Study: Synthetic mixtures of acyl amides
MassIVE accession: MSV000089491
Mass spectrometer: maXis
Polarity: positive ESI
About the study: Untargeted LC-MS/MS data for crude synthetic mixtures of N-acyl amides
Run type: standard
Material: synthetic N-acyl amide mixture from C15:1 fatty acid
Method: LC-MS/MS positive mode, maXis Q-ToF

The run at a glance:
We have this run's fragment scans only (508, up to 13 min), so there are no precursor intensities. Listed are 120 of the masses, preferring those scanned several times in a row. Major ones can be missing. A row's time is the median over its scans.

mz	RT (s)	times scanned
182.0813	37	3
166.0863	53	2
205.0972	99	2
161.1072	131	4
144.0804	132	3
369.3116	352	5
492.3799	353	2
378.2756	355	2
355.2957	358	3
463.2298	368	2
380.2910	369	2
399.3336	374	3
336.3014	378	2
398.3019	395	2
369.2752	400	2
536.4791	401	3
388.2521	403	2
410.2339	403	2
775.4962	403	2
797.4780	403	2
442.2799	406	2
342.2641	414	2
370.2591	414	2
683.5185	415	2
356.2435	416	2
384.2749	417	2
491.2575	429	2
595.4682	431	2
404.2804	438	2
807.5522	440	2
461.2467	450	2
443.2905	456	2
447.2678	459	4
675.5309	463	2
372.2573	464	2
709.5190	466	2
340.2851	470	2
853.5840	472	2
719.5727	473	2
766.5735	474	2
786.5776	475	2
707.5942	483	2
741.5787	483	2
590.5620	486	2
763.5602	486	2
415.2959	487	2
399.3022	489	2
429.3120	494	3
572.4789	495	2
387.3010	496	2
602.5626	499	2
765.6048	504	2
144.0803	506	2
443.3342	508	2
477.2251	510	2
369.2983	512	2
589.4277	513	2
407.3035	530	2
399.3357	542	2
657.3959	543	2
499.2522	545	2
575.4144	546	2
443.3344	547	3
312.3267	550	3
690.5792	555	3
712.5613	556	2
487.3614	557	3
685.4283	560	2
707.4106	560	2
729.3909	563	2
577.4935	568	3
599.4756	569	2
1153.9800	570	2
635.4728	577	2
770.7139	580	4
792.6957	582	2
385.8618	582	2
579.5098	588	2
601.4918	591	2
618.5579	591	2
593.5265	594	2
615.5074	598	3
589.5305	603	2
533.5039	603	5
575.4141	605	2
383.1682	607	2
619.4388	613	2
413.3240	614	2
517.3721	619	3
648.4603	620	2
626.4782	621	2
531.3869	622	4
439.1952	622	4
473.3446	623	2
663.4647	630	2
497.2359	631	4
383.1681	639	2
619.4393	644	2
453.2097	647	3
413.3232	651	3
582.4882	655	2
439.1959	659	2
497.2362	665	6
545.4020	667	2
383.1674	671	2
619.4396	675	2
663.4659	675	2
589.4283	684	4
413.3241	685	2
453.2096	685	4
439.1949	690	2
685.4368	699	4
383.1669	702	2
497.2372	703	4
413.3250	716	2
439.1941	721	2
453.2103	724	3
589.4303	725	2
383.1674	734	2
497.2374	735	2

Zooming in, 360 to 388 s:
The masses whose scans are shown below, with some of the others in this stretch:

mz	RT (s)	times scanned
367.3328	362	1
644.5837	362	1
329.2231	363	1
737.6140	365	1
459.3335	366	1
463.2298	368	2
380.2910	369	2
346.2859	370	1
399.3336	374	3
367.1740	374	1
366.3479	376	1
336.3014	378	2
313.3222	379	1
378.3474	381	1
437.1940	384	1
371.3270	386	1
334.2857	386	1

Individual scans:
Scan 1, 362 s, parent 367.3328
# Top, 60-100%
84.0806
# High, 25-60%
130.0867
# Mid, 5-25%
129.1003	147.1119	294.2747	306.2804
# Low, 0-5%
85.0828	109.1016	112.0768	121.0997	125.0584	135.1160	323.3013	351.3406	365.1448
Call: The ion is C22H43N2O2+. Estimated probability 0.94. Class: Carboxylic acids and derivatives.
Assigned peaks:
  147.1119: C6H15N2O2+
  130.0867: C6H12NO2+
  84.0806: C5H10N+

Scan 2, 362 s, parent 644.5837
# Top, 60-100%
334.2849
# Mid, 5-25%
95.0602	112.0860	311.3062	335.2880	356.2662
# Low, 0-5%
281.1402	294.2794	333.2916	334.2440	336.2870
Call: Ranked ion formulas (unconfirmed): C38H78NO6+ 0.30. Fragments with one fitting formula: 95.0602 C5H7N2+.

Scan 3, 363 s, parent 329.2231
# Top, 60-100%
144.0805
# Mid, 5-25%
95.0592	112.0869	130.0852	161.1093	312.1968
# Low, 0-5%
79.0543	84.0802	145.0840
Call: C20H29N2O2+; most likely C20H28N2O2 as [M+H]+. No structure assigned. Estimated probability 0.74. Class: Indoles and derivatives.
Ranked candidates for C20H28N2O2 [M+H]+:
  CC(=O)CCCCCCCC(=O)NCCc1c[nH]c2ccccc12 (in silico), p=0.06
  O=C(CCCCCCCC1CO1)NCCc1c[nH]c2ccccc12 (in silico), p=0.04
  CCCCC(=O)CCCCC(=O)NCCc1c[nH]c2ccccc12 (in silico), p=0.04
  other, p=0.86
Assigned peaks:
  144.0805: C10H10N+
  130.0852: C6H12NO2+

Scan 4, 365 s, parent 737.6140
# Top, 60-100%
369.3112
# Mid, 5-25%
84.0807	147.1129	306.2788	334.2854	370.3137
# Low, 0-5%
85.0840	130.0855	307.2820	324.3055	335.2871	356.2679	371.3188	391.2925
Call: The ion at 369.3112 would be the monomer if this is a proton-bound dimer. Fragments with one fitting formula: 147.1129 C6H15N2O2+, 84.0807 C5H10N+.

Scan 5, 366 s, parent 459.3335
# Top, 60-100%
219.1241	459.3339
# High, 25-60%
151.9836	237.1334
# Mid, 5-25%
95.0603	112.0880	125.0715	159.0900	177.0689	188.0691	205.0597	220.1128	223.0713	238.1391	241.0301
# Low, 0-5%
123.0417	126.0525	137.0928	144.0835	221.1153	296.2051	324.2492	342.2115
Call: C26H43N4O3+; most likely C26H42N4O3 as [M+H]+. No structure assigned. Estimated probability 0.90. Class: Carboxylic acids and derivatives. A better scan would help confirm this.
Assigned peaks:
  459.3339: C26H43N4O3+ precursor
  237.1334: C11H17N4O2+
  219.1241: C11H15N4O+
  205.0597: C10H9N2O3+
  177.0689: C14H9+
  125.0715: C6H9N2O+
  95.0603: C5H7N2+

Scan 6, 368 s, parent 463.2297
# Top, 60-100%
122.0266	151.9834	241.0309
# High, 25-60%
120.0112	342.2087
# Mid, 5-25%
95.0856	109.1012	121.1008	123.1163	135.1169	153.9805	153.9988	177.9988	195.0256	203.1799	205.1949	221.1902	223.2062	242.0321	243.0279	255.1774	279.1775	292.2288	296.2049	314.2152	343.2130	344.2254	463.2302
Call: Ranked ion formulas (unconfirmed): C21H39N2O5S2+ 0.12. Fragments with one fitting formula: 135.1169 C10H15+, 123.1163 C9H15+, 121.1008 C9H13+, 109.1012 C8H13+, 95.0856 C7H11+.

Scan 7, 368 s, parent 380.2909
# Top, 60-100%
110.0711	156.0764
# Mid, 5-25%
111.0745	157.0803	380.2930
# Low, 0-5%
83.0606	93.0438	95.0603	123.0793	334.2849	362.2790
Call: C21H38N3O3+; most likely C21H37N3O3 as [M+H]+. No structure assigned. Estimated probability 0.99. Class: Carboxylic acids and derivatives.
Ranked candidates for C21H37N3O3 [M+H]+:
  3-(1H-imidazol-5-yl)-2-(pentadecanoylamino)propanoic acid, CCCCCCCCCCCCCCC(=O)NC(Cc1cnc[nH]1)C(=O)O (in silico), p=0.09
  His-C15:0, CCCCCCCCCCCCCCC(=O)NC(Cc1ncc[nH]1)C(=O)O, p=0.05
  other, p=0.86
Assigned peaks:
  380.2930: C21H38N3O3+ precursor
  156.0764: C6H10N3O2+
  110.0711: C5H8N3+
  95.0603: C5H7N2+
  83.0606: C4H7N2+

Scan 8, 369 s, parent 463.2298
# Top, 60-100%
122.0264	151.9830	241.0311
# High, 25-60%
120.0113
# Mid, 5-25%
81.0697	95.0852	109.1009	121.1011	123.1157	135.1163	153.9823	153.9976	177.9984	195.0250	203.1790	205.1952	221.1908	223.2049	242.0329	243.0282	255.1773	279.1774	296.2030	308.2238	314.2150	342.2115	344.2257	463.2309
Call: Ranked ion formulas (unconfirmed): C21H39N2O5S2+ 0.08. Fragments with one fitting formula: 135.1163 C10H15+, 121.1011 C9H13+, 109.1009 C8H13+, 95.0852 C7H11+, 81.0697 C6H9+.

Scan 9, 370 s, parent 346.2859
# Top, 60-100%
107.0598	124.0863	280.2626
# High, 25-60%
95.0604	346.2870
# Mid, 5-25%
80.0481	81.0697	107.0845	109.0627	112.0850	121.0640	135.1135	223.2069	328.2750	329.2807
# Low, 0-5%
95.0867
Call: The ion is C21H36N3O+. Estimated probability 0.92.
Assigned peaks:
  346.2870: C21H36N3O+ precursor
  328.2750: C21H34N3+ (H2O lost)
  280.2626: C18H34NO+ (C3H2N2 lost)
  124.0863: C6H10N3+
  121.0640: C8H9O+
  107.0845: C8H11+
  107.0598: C6H7N2+
  95.0604: C5H7N2+
  81.0697: C6H9+

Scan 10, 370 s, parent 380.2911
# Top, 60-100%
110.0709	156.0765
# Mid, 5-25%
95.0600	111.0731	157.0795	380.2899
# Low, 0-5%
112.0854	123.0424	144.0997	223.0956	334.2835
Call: C21H38N3O3+; most likely C21H37N3O3 as [M+H]+. No structure assigned. Estimated probability 0.99. Class: Carboxylic acids and derivatives.
Ranked candidates for C21H37N3O3 [M+H]+:
  3-(1H-imidazol-5-yl)-2-(pentadecanoylamino)propanoic acid, CCCCCCCCCCCCCCC(=O)NC(Cc1cnc[nH]1)C(=O)O (in silico), p=0.09
  His-C15:0, CCCCCCCCCCCCCCC(=O)NC(Cc1ncc[nH]1)C(=O)O, p=0.05
  other, p=0.86
Assigned peaks:
  380.2899: C21H38N3O3+ precursor
  156.0765: C6H10N3O2+
  110.0709: C5H8N3+
  95.0600: C5H7N2+

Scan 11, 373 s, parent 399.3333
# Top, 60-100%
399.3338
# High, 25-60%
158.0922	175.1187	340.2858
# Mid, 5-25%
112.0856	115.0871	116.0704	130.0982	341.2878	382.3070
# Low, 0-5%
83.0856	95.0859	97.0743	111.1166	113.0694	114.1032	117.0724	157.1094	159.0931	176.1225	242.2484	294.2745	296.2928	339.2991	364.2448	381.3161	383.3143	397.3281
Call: C21H43N4O3+; most likely C21H42N4O3 as [M+H]+. No structure assigned. Estimated probability 0.99. Class: Carboxylic acids and derivatives.
Assigned peaks:
  339.2991: C20H39N2O2+ (CH4N2O lost)
  175.1187: C6H15N4O2+
  158.0922: C6H12N3O2+
  116.0704: C5H10NO2+
  115.0871: C5H11N2O+
  114.1032: C5H12N3+
  95.0859: C7H11+

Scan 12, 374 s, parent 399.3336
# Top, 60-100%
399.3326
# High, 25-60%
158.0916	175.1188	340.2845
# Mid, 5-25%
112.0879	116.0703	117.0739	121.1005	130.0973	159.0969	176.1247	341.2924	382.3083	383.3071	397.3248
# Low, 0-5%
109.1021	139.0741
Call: C21H43N4O3+; most likely C21H42N4O3 as [M+H]+. No structure assigned. Estimated probability 0.97. Class: Carboxylic acids and derivatives.
Assigned peaks:
  399.3326: C21H43N4O3+ precursor
  340.2845: C20H38NO3+ (CH5N3 lost)
  175.1188: C6H15N4O2+
  158.0916: C6H12N3O2+
  130.0973: C5H12N3O+
  121.1005: C9H13+
  116.0703: C5H10NO2+

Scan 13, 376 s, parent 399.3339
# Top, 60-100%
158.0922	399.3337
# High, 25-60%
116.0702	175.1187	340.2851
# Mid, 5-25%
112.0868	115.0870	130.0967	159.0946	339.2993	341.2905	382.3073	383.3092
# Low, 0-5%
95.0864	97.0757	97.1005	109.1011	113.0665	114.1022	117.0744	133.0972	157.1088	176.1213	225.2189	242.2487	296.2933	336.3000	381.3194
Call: C21H43N4O3+; most likely C21H42N4O3 as [M+H]+. No structure assigned. Estimated probability 0.99. Class: Carboxylic acids and derivatives.
Assigned peaks:
  399.3337: C21H43N4O3+ precursor
  340.2851: C20H38NO3+ (CH5N3 lost)
  339.2993: C20H39N2O2+ (CH4N2O lost)
  296.2933: C19H38NO+
  175.1187: C6H15N4O2+
  158.0922: C6H12N3O2+
  130.0967: C5H12N3O+
  116.0702: C5H10NO2+
  115.0870: C5H11N2O+
  114.1022: C5H12N3+
  112.0868: C5H10N3+

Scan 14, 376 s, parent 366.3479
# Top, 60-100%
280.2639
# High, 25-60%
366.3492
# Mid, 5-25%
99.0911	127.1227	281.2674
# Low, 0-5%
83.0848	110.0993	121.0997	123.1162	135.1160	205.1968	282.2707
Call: Ranked ion formulas (unconfirmed): C22H44N3O+ 0.66. Top candidate: [M+H]+ of C22H43N3O. Under C22H44N3O+: fragments: 280.2639 C18H34NO+, 127.1227 C7H15N2+, 99.0911 C5H11N2+.

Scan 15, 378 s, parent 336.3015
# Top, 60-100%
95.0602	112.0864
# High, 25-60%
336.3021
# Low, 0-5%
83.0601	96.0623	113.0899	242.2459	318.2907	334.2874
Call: C20H38N3O+; most likely C20H37N3O as [M+H]+. No structure assigned. Estimated probability 1.00. Class: Fatty Acyls.
Assigned peaks:
  336.3021: C20H38N3O+ precursor
  112.0864: C5H10N3+
  95.0602: C5H7N2+

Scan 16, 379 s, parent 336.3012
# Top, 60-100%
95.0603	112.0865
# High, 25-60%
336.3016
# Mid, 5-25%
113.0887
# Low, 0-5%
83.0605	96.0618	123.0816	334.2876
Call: C20H38N3O+; most likely C20H37N3O as [M+H]+. No structure assigned. Estimated probability 1.00. Class: Fatty Acyls.
Assigned peaks:
  336.3016: C20H38N3O+ precursor
  112.0865: C5H10N3+
  95.0603: C5H7N2+
  83.0605: C4H7N2+

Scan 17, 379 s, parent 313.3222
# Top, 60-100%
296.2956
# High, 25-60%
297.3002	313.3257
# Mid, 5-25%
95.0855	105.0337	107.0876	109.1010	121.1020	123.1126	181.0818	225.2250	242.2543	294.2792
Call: Neutral losses: NH3 to 296.2956. Fragments with one fitting formula: 109.1010 C8H13+, 95.0855 C7H11+.

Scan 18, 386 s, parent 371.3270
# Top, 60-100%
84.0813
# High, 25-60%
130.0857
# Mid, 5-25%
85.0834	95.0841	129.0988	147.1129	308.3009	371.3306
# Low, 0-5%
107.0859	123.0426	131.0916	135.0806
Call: [M+H]+ of C21H42N2O3; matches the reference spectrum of C(CN)CCC(NC(=O)CCCCCCCCCCCCCC)C(=O)O. Chain isomers are possible.
Assigned peaks:
  147.1129: C6H15N2O2+
  130.0857: C6H12NO2+
  84.0813: C5H10N+

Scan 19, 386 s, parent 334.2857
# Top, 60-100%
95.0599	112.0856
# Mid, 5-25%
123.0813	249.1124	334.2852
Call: C20H36N3O+; most likely C20H35N3O as [M+H]+. No structure assigned. Estimated probability 0.85. Class: Fatty Acyls.
Assigned peaks:
  334.2852: C20H36N3O+ precursor
  95.0599: C5H7N2+

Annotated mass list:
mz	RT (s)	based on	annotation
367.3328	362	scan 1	C22H43N2O2+
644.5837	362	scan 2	not assigned
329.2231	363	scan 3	probably C20H28N2O2 [M+H]+
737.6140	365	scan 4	not assigned
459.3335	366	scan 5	probably C26H42N4O3 [M+H]+
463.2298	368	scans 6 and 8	not assigned
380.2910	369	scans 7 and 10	probably C21H37N3O3 [M+H]+
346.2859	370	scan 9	C21H36N3O+
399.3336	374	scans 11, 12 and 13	probably C21H42N4O3 [M+H]+
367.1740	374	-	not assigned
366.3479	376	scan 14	not assigned
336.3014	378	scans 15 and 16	probably C20H37N3O [M+H]+
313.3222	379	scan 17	not assigned
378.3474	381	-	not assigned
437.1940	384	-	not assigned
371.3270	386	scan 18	putatively CCCCCCCCCCCCCCC(=O)NC(CCCCN)C(=O)O or an isomer, C21H42N2O3 [M+H]+
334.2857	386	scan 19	probably C20H35N3O [M+H]+